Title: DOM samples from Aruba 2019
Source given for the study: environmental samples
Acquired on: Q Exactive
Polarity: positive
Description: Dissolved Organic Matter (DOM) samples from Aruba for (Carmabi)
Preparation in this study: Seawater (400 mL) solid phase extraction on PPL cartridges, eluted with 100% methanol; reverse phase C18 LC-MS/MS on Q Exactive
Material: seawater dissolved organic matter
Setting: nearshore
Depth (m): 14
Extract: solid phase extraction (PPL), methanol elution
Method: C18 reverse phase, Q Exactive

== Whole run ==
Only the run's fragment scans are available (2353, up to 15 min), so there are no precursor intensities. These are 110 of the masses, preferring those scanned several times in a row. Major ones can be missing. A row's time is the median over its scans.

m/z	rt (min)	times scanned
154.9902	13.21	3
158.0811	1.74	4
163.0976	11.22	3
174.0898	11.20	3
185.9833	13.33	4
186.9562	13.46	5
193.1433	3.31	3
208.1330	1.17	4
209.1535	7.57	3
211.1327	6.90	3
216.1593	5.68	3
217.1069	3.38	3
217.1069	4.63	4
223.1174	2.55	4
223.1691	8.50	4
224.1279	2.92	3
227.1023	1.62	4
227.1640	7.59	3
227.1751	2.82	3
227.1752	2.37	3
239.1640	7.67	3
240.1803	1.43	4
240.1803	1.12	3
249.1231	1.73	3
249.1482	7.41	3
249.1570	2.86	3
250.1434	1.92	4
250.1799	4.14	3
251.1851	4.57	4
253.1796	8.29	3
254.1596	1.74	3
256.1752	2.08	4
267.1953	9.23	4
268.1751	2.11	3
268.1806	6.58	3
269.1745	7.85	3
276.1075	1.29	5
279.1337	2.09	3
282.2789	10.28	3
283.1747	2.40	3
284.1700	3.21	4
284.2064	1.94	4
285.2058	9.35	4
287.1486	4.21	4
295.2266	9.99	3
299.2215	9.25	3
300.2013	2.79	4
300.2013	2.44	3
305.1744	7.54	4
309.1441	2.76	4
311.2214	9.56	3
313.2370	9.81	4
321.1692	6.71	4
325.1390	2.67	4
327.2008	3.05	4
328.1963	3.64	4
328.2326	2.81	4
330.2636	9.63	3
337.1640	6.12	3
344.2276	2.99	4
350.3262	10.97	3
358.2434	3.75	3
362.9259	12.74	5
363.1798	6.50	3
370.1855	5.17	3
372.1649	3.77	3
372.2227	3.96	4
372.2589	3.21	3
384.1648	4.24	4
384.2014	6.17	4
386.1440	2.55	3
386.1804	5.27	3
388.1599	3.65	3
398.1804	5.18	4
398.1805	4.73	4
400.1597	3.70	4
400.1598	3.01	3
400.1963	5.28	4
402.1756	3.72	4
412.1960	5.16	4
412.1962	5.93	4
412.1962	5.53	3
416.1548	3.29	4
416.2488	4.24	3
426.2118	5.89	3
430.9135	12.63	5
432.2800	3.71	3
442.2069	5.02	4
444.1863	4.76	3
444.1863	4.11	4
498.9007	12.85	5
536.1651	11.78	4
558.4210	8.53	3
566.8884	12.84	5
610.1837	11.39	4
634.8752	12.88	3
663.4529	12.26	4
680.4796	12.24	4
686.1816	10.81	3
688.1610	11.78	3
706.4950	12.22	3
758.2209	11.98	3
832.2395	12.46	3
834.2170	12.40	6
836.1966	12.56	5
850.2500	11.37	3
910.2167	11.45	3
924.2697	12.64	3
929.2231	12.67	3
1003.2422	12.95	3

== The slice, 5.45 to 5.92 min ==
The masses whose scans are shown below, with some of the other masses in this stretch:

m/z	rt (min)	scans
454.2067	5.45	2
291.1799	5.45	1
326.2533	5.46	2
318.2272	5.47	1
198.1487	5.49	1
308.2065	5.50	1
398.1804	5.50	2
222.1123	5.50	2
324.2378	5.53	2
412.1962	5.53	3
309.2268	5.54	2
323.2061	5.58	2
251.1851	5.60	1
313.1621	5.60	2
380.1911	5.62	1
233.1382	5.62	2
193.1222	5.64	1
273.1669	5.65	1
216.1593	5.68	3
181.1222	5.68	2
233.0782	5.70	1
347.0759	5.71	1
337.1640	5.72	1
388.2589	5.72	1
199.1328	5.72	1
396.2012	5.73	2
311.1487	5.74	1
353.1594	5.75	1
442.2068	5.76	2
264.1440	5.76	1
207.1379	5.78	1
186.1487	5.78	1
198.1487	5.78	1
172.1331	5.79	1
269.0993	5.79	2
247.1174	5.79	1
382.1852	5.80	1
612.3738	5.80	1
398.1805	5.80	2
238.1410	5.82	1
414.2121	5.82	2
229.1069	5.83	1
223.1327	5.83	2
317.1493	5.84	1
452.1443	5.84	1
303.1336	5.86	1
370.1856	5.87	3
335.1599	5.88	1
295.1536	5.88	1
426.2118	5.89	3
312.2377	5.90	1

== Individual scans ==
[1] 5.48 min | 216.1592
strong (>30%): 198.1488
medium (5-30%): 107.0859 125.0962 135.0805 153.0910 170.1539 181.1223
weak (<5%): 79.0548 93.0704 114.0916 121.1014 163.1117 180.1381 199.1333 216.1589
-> Likely formula C11H21NO3 ([M+H]+, ion C11H22NO3+).
Peaks: 107.0859 C8H11+; 121.1014 C9H13+; 125.0962 C8H13O+ loss of C3H9NO2; 135.0805 C9H11O+; 153.0910 C9H13O2+; 163.1117 C11H15O+ loss of 2 H2O + NH3; 170.1539 C10H20NO+ loss of CH2O2; 180.1381 C11H18NO+ loss of 2 H2O; 181.1223 C11H17O2+ loss of H2O + NH3; 198.1488 C11H20NO2+ loss of H2O; 216.1589 C11H22NO3+ (precursor)
Structure candidates for C11H21NO3 [M+H]+, most likely first: CN(C)C(=O)CCCCCCCC(=O)O (in silico) (0.19); something else (0.81)

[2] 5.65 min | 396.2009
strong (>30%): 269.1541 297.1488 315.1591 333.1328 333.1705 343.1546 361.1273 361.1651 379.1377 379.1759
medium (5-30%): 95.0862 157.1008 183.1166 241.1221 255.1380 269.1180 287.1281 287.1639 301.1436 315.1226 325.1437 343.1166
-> Likely formula C20H26O7 ([M+NH4]+, ion C20H30NO7+).
Peaks: 95.0862 C7H11+; 157.1008 C12H13+; 183.1166 C14H15+; 255.1380 C17H19O2+; 269.1180 C17H17O3+; 269.1541 C18H21O2+; 287.1281 C17H19O4+; 287.1639 C18H23O3+; 297.1488 C19H21O3+; 301.1436 C18H21O4+; 315.1226 C18H19O5+; 315.1591 C19H23O4+; 325.1437 C20H21O4+; 333.1328 C18H21O6+; 333.1705 C19H25O5+ loss of CH5NO2; 343.1546 C20H23O5+ loss of 2 H2O + NH3; 361.1651 C20H25O6+ loss of H2O + NH3; 379.1759 C20H27O7+ loss of NH3

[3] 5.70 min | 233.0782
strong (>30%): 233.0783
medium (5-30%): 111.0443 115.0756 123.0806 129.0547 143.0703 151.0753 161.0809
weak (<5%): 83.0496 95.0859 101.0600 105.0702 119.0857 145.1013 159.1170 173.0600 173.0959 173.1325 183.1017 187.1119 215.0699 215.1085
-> Likely formula C11H14O4 ([M+Na]+, ion C11H14NaO4+). Likely class: Benzene and substituted derivatives. Another ion of the same compound would help confirm this.
Peaks: 83.0496 C5H7O+; 95.0859 C7H11+; 101.0600 C5H9O2+; 105.0702 C8H9+; 111.0443 C6H7O2+; 115.0756 C6H11O2+; 119.0857 C9H11+; 123.0806 C8H11O+; 129.0547 C6H9O3+; 143.0703 C7H11O3+ loss of C4H3NaO; 151.0753 C9H11O2+ loss of C2H3NaO2; 161.0809 C7H13O4+ loss of C4HNa; 173.0600 C11H9O2+; 233.0783 C11H14NaO4+ (precursor)

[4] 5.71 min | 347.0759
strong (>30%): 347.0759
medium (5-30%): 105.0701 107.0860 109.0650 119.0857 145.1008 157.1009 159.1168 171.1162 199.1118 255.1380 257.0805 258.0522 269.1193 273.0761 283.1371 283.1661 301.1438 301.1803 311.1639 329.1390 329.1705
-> Tentative composition C17H15O8+.

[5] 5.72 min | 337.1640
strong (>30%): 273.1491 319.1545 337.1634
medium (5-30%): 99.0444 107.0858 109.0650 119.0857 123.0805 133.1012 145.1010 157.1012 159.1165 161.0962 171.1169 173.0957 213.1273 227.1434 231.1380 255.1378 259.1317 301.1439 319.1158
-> Ion formula C18H25O6+; adduct and structure open.
Peaks: 99.0444 C5H7O2+; 107.0858 C8H11+; 109.0650 C7H9O+; 119.0857 C9H11+; 123.0805 C8H11O+; 133.1012 C10H13+; 145.1010 C11H13+; 157.1012 C12H13+; 159.1165 C12H15+; 161.0962 C11H13O+; 171.1169 C13H15+; 173.0957 C12H13O+; 213.1273 C15H17O+; 227.1434 C16H19O+; 231.1380 C15H19O2+; 255.1378 C17H19O2+; 273.1491 C17H21O3+ loss of CH2O2 + H2O; 301.1439 C18H21O4+ loss of 2 H2O; 319.1545 C18H23O5+ loss of H2O; 337.1634 C18H25O6+ (precursor)

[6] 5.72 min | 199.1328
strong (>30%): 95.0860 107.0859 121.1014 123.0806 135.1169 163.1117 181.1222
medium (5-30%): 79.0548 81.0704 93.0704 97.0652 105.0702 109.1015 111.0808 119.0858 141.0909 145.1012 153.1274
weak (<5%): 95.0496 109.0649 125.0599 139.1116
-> This mass peaks at the same time as that of scan 1, and the two masses fit one molecule, C11H21NO3, as [M+H]+ there and [M+H-NH3]+ here. The ion is then C11H19O3+.
Peaks: 79.0548 C6H7+; 81.0704 C6H9+; 93.0704 C7H9+; 95.0496 C6H7O+; 95.0860 C7H11+; 97.0652 C6H9O+; 105.0702 C8H9+; 107.0859 C8H11+ loss of C3H8O3; 109.0649 C7H9O+ loss of C4H10O2; 109.1015 C8H13+ loss of C3H6O3; 111.0808 C7H11O+ loss of C4H8O2; 119.0858 C9H11+; 121.1014 C9H13+ loss of C2H6O3; 123.0806 C8H11O+ loss of C3H8O2; 125.0599 C7H9O2+ loss of C4H10O; 135.1169 C10H15+ loss of CH2O2 + H2O; 139.1116 C9H15O+ loss of C2H4O2; 145.1012 C11H13+ loss of 3 H2O; 153.1274 C10H17O+ loss of CH2O2; 163.1117 C11H15O+ loss of 2 H2O; 181.1222 C11H17O2+ loss of H2O

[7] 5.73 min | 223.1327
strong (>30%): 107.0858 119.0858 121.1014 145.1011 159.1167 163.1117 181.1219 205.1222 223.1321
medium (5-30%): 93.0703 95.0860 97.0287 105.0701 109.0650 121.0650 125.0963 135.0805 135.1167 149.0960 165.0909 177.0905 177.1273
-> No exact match. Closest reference: 2-(6-hydroxy-6-methyloctyl)-2H-furan-5-one, CCC(C)(O)CCCCCC1C=CC(=O)O1 ([M+H-H2O]+ 209.1536), shifted by +13.9793 (+O -H2). 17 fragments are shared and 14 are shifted. That gives C13H19O3+. The scaffold is a hypothesis.
Peaks: 93.0703 C7H9+; 95.0860 C7H11+; 97.0287 C5H5O2+; 105.0701 C8H9+; 107.0858 C8H11+; 109.0650 C7H9O+; 119.0858 C9H11+; 121.0650 C8H9O+; 121.1014 C9H13+; 125.0963 C8H13O+ loss of C5H6O2; 135.0805 C9H11O+ loss of C4H8O2; 135.1167 C10H15+ loss of C3H4O3; 145.1011 C11H13+ loss of C2H6O3; 149.0960 C10H13O+ loss of C3H6O2; 163.1117 C11H15O+ loss of C2H4O2; 177.1273 C12H17O+ loss of CH2O2; 205.1222 C13H17O2+ loss of H2O; 223.1321 C13H19O3+ (precursor)

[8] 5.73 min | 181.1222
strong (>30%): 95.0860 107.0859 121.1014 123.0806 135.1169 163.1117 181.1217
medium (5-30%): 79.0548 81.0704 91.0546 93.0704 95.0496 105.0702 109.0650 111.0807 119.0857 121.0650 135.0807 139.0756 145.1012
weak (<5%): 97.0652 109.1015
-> Ion formula C11H17O2+; adduct and structure open.
Peaks: 79.0548 C6H7+; 81.0704 C6H9+; 91.0546 C7H7+ loss of C4H10O2; 93.0704 C7H9+ loss of C4H8O2; 95.0496 C6H7O+ loss of C5H10O; 95.0860 C7H11+ loss of C4H6O2; 97.0652 C6H9O+ loss of C5H8O; 105.0702 C8H9+ loss of C3H8O2; 107.0859 C8H11+ loss of C3H6O2; 109.0650 C7H9O+ loss of C4H8O; 109.1015 C8H13+ loss of C3H4O2; 111.0807 C7H11O+ loss of C4H6O; 119.0857 C9H11+ loss of C2H6O2; 121.0650 C8H9O+ loss of C3H8O; 121.1014 C9H13+ loss of C2H4O2; 123.0806 C8H11O+ loss of C3H6O; 135.0807 C9H11O+ loss of C2H6O; 135.1169 C10H15+ loss of CH2O2; 139.0756 C8H11O2+ loss of C3H6; 145.1012 C11H13+ loss of 2 H2O; 163.1117 C11H15O+ loss of H2O; 181.1217 C11H17O2+ (precursor)

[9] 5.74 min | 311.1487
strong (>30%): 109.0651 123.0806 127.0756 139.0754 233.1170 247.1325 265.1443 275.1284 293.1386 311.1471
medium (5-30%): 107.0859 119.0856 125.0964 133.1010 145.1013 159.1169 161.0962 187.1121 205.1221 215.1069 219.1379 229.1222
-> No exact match. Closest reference: Verrucarol, CC1=CC2OC3CC(O)C(C)(C2(CO)CC1)C31CO1 ([M+H]+ 267.1591), shifted by +43.9898 (+CO2). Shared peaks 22, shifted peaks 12. So [M+H]+ of C16H22O6. The scaffold is a hypothesis.
Peaks: 107.0859 C8H11+; 109.0651 C7H9O+; 119.0856 C9H11+; 123.0806 C8H11O+; 127.0756 C7H11O2+; 133.1010 C10H13+; 139.0754 C8H11O2+; 145.1013 C11H13+; 159.1169 C12H15+; 161.0962 C11H13O+; 187.1121 C13H15O+; 205.1221 C13H17O2+; 215.1069 C14H15O2+; 219.1379 C14H19O2+ loss of C2H4O4; 229.1222 C15H17O2+; 233.1170 C14H17O3+ loss of C2H6O3; 247.1325 C15H19O3+ loss of CH2O2 + H2O; 275.1284 C16H19O4+ loss of 2 H2O; 293.1386 C16H21O5+ loss of H2O; 311.1471 C16H23O6+ (precursor)

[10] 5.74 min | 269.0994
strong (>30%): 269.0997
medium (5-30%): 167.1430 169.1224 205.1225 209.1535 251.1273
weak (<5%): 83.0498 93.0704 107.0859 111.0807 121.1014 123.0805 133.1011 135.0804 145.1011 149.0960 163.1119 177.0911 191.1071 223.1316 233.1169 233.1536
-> Tentative composition C11H18NaO6+. Another ion of the same compound would help confirm this.

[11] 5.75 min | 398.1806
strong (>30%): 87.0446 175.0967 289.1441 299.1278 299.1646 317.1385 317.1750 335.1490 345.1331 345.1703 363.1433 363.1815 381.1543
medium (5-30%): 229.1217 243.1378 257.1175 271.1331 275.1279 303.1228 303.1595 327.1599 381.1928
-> Likely formula C19H24O8 ([M+NH4]+, ion C19H28NO8+).
Peaks: 87.0446 C4H7O2+; 175.0967 C8H15O4+; 229.1217 C15H17O2+; 243.1378 C16H19O2+; 257.1175 C16H17O3+; 271.1331 C17H19O3+; 275.1279 C16H19O4+; 289.1441 C17H21O4+; 299.1278 C18H19O4+; 303.1228 C17H19O5+; 303.1595 C18H23O4+ loss of CH5NO4; 317.1385 C18H21O5+; 335.1490 C18H23O6+ loss of CH5NO2; 345.1331 C19H21O6+ loss of 2 H2O + NH3; 363.1433 C19H23O7+ loss of H2O + NH3; 381.1543 C19H25O8+ loss of NH3

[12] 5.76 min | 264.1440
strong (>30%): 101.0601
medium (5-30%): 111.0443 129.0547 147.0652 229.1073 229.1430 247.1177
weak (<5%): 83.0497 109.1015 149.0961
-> Ion formula C11H22NO6+; adduct and structure open.
Peaks: 101.0601 C5H9O2+; 111.0443 C6H7O2+; 129.0547 C6H9O3+; 147.0652 C6H11O4+; 229.1073 C11H17O5+ loss of H2O + NH3; 247.1177 C11H19O6+ loss of NH3

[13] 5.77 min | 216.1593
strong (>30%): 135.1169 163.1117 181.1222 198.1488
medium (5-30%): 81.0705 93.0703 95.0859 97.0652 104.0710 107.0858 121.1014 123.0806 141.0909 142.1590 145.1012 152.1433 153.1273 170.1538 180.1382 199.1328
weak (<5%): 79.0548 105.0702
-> Likely formula C11H21NO3 ([M+H]+, ion C11H22NO3+).
Peaks: 79.0548 C6H7+; 81.0705 C6H9+; 93.0703 C7H9+; 95.0859 C7H11+; 97.0652 C6H9O+; 104.0710 C4H10NO2+; 105.0702 C8H9+; 107.0858 C8H11+; 121.1014 C9H13+; 123.0806 C8H11O+; 135.1169 C10H15+; 141.0909 C8H13O2+ loss of C3H9NO; 142.1590 C9H20N+ loss of C2H2O3; 145.1012 C11H13+; 152.1433 C10H18N+ loss of CH2O2 + H2O; 153.1273 C10H17O+ loss of CH5NO2; 163.1117 C11H15O+ loss of 2 H2O + NH3; 170.1538 C10H20NO+ loss of CH2O2; 180.1382 C11H18NO+ loss of 2 H2O; 181.1222 C11H17O2+ loss of H2O + NH3; 198.1488 C11H20NO2+ loss of H2O; 199.1328 C11H19O3+ loss of NH3
Structure candidates for C11H21NO3 [M+H]+, most likely first: 11-amino-11-oxoundecanoic acid, NC(=O)CCCCCCCCCC(=O)O (in silico) (0.19); 11-amino-2-oxoundecanoic acid, NCCCCCCCCCC(=O)C(=O)O (0.03); something else (0.78)

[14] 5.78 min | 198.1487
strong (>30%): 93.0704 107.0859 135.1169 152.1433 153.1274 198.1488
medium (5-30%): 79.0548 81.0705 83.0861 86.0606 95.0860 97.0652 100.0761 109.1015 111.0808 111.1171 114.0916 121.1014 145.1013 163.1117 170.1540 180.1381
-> Ion formula C11H20NO2+; adduct and structure open.
Peaks: 79.0548 C6H7+; 81.0705 C6H9+; 83.0861 C6H11+; 86.0606 C4H8NO+; 93.0704 C7H9+; 95.0860 C7H11+; 97.0652 C6H9O+; 100.0761 C5H10NO+ loss of C6H10O; 107.0859 C8H11+ loss of C3H9NO2; 109.1015 C8H13+ loss of C3H7NO2; 111.0808 C7H11O+ loss of C4H9NO; 111.1171 C8H15+ loss of C3H5NO2; 114.0916 C6H12NO+ loss of C5H8O; 121.1014 C9H13+ loss of C2H7NO2; 135.1169 C10H15+ loss of CH5NO2; 145.1013 C11H13+ loss of 2 H2O + NH3; 152.1433 C10H18N+ loss of CH2O2; 153.1274 C10H17O+ loss of CH3NO; 163.1117 C11H15O+ loss of H2O + NH3; 170.1540 C10H20NO+ loss of CO; 180.1381 C11H18NO+ loss of H2O; 198.1488 C11H20NO2+ (precursor)

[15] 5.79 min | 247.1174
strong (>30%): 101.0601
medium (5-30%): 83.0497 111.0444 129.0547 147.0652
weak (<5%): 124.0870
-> Tentative composition C11H19O6+.
Peaks: 83.0497 C5H7O+; 101.0601 C5H9O2+; 111.0444 C6H7O2+; 129.0547 C6H9O3+; 147.0652 C6H11O4+

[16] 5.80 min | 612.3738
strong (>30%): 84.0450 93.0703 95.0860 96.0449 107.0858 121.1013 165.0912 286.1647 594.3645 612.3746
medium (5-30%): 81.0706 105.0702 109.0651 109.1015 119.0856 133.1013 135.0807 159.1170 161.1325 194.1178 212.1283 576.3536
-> Ion formula C32H54NO10+; adduct and structure open.
Peaks: 81.0706 C6H9+; 84.0450 C4H6NO+; 93.0703 C7H9+; 95.0860 C7H11+; 96.0449 C5H6NO+; 105.0702 C8H9+; 107.0858 C8H11+; 109.0651 C7H9O+; 109.1015 C8H13+; 119.0856 C9H11+; 121.1013 C9H13+; 133.1013 C10H13+; 135.0807 C9H11O+; 159.1170 C12H15+; 161.1325 C12H17+; 165.0912 C10H13O2+; 194.1178 C11H16NO2+; 212.1283 C11H18NO3+; 286.1647 C14H24NO5+; 576.3536 C32H50NO8+ loss of 2 H2O; 594.3645 C32H52NO9+ loss of H2O; 612.3746 C32H54NO10+ (precursor)

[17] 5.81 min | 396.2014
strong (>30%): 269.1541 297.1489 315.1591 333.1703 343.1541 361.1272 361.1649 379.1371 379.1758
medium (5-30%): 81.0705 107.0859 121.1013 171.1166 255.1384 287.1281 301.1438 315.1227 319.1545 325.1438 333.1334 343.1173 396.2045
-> Likely formula C20H26O7 ([M+NH4]+, ion C20H30NO7+).
Peaks: 81.0705 C6H9+; 107.0859 C8H11+; 121.1013 C9H13+; 171.1166 C13H15+; 255.1384 C17H19O2+; 269.1541 C18H21O2+; 287.1281 C17H19O4+; 297.1489 C19H21O3+; 301.1438 C18H21O4+; 315.1227 C18H19O5+; 315.1591 C19H23O4+; 319.1545 C18H23O5+ loss of C2H7NO2; 325.1438 C20H21O4+; 333.1334 C18H21O6+; 333.1703 C19H25O5+ loss of CH5NO2; 343.1541 C20H23O5+ loss of 2 H2O + NH3; 361.1649 C20H25O6+ loss of H2O + NH3; 379.1758 C20H27O7+ loss of NH3; 396.2045 C20H30NO7+ (precursor)

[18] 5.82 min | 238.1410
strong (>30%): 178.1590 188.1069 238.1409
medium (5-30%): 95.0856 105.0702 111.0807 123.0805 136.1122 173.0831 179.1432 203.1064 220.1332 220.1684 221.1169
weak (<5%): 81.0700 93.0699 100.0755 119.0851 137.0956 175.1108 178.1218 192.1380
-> Ion formula C11H21NNaO3+; adduct and structure open. Another ion of the same compound would help confirm this. Much of the strong signal is not assigned to this ion.

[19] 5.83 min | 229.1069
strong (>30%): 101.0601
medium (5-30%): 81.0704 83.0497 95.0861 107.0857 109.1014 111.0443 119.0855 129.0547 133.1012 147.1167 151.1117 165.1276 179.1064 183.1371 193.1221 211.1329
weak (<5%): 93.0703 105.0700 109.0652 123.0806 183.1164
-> Ion formula C11H17O5+; adduct and structure open.
Peaks: 81.0704 C6H9+; 83.0497 C5H7O+; 93.0703 C7H9+; 95.0861 C7H11+; 101.0601 C5H9O2+; 105.0700 C8H9+; 107.0857 C8H11+; 109.1014 C8H13+; 111.0443 C6H7O2+; 119.0855 C9H11+; 123.0806 C8H11O+; 129.0547 C6H9O3+; 133.1012 C10H13+ loss of CH4O5; 151.1117 C10H15O+ loss of CH2O4

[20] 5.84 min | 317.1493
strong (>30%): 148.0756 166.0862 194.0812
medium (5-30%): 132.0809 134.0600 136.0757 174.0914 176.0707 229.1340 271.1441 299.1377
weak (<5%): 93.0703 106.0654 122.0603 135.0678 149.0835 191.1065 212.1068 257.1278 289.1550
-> Likely formula C17H20N2O4 ([M+H]+, ion C17H21N2O4+).
Peaks: 106.0654 C7H8N+; 132.0809 C9H10N+; 134.0600 C8H8NO+; 136.0757 C8H10NO+; 148.0756 C9H10NO+; 166.0862 C9H12NO2+; 174.0914 C11H12NO+; 176.0707 C10H10NO2+; 194.0812 C10H12NO3+; 229.1340 C14H17N2O+ loss of C3H4O3; 271.1441 C16H19N2O2+ loss of CH2O2
Structure candidates for C17H20N2O4 [M+H]+, most likely first: Cc1c(C=O)[nH]c(Cc2[nH]c(C=O)c(C)c2CCC(=O)O)c1C (in silico) (0.13); Cc1c(C=O)[nH]c(Cc2[nH]c(C=O)c(CCC(=O)O)c2C)c1C (in silico) (0.03); something else (0.84)

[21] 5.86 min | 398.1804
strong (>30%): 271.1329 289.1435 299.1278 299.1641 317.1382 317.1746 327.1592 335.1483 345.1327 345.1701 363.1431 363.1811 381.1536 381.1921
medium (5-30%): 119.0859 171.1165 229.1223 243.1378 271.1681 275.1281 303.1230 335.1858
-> Likely formula C19H24O8 ([M+NH4]+, ion C19H28NO8+).
Peaks: 119.0859 C9H11+; 171.1165 C13H15+; 229.1223 C15H17O2+; 243.1378 C16H19O2+; 271.1329 C17H19O3+; 275.1281 C16H19O4+; 289.1435 C17H21O4+; 299.1278 C18H19O4+; 303.1230 C17H19O5+; 317.1382 C18H21O5+; 335.1483 C18H23O6+ loss of CH5NO2; 345.1327 C19H21O6+ loss of 2 H2O + NH3; 363.1431 C19H23O7+ loss of H2O + NH3

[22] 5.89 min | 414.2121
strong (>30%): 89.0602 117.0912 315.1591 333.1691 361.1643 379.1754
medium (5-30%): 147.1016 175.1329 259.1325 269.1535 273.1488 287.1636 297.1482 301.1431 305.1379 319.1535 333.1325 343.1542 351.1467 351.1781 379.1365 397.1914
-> Tentative composition C20H32NO8+.
Peaks: 89.0602 C4H9O2+; 117.0912 C6H13O2+; 147.1016 C7H15O3+; 175.1329 C9H19O3+; 269.1535 C18H21O2+; 273.1488 C17H21O3+; 287.1636 C18H23O3+; 297.1482 C19H21O3+; 301.1431 C18H21O4+; 305.1379 C17H21O5+; 315.1591 C19H23O4+; 319.1535 C18H23O5+; 333.1691 C19H25O5+; 343.1542 C20H23O5+; 361.1643 C20H25O6+ loss of 2 H2O + NH3; 379.1754 C20H27O7+ loss of H2O + NH3

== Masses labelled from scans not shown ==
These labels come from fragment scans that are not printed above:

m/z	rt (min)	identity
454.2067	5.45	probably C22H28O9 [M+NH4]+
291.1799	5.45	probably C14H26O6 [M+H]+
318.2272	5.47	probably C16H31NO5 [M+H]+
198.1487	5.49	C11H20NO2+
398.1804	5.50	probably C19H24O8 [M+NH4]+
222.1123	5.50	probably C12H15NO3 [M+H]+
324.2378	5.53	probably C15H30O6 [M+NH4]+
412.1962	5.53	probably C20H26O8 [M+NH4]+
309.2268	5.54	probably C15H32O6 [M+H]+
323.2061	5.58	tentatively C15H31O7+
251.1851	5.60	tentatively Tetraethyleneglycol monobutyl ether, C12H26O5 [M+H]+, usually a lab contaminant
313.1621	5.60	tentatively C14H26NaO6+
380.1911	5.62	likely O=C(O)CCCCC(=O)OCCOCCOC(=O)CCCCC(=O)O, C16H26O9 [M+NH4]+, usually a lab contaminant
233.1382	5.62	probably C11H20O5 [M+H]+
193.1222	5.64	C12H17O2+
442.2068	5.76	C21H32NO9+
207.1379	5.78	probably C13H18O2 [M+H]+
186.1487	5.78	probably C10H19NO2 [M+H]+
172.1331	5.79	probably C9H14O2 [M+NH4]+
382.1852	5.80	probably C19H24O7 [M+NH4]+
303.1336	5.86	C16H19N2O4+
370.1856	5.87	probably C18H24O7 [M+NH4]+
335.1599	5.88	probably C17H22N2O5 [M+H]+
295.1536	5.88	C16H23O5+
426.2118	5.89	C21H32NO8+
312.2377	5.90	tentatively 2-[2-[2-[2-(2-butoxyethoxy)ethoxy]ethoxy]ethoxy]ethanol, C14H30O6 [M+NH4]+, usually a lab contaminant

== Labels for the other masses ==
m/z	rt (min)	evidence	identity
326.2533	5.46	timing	probably [M+NH4]+ of the molecule that gives 309.2268 (C15H32O6)
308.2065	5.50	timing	probably [M+NH4]+ of the molecule that gives 291.1799 (C14H26O6)
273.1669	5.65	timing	probably [M+Na]+ of the molecule that gives 251.1851 (tentatively Tetraethyleneglycol monobutyl ether), usually a lab contaminant
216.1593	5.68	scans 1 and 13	probably C11H21NO3 [M+H]+
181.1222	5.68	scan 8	C11H17O2+
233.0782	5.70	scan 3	probably C11H14O4 [M+Na]+
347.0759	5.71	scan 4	tentatively C17H15O8+
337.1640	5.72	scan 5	C18H25O6+
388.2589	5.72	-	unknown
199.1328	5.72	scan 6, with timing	probably [M+H-NH3]+ of the molecule that gives 216.1593 (C11H21NO3)
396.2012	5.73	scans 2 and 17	probably C20H26O7 [M+NH4]+
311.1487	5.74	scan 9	probably C16H22O6 [M+H]+
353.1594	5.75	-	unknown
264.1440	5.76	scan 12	C11H22NO6+
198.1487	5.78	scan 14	C11H20NO2+
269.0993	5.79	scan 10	tentatively C11H18NaO6+
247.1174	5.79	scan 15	tentatively C11H19O6+
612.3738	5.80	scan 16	C32H54NO10+
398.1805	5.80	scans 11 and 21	probably C19H24O8 [M+NH4]+
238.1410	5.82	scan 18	probably C11H21NNaO3+ (the spectrum may be mixed)
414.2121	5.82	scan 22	tentatively C20H32NO8+
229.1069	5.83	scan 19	C11H17O5+
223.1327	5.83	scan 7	C13H19O3+
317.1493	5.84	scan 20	probably C17H20N2O4 [M+H]+
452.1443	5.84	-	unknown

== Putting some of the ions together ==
- At 5.45 min, 2 masses probably come from one molecule, C14H26O6: 291.1799 [M+H]+ and 308.2065 [M+NH4]+.
- At 5.54 min, 2 masses probably come from one molecule, C15H32O6: 309.2268 [M+H]+ and 326.2533 [M+NH4]+.
- At 5.60 min, 2 masses probably come from one molecule, tentatively Tetraethyleneglycol monobutyl ether (C12H26O5), usually a lab contaminant: 251.1851 [M+H]+ and 273.1669 [M+Na]+.
- At 5.68 min, 2 masses probably come from one molecule, C11H21NO3: 216.1593 [M+H]+ and 199.1328 [M+H-NH3]+.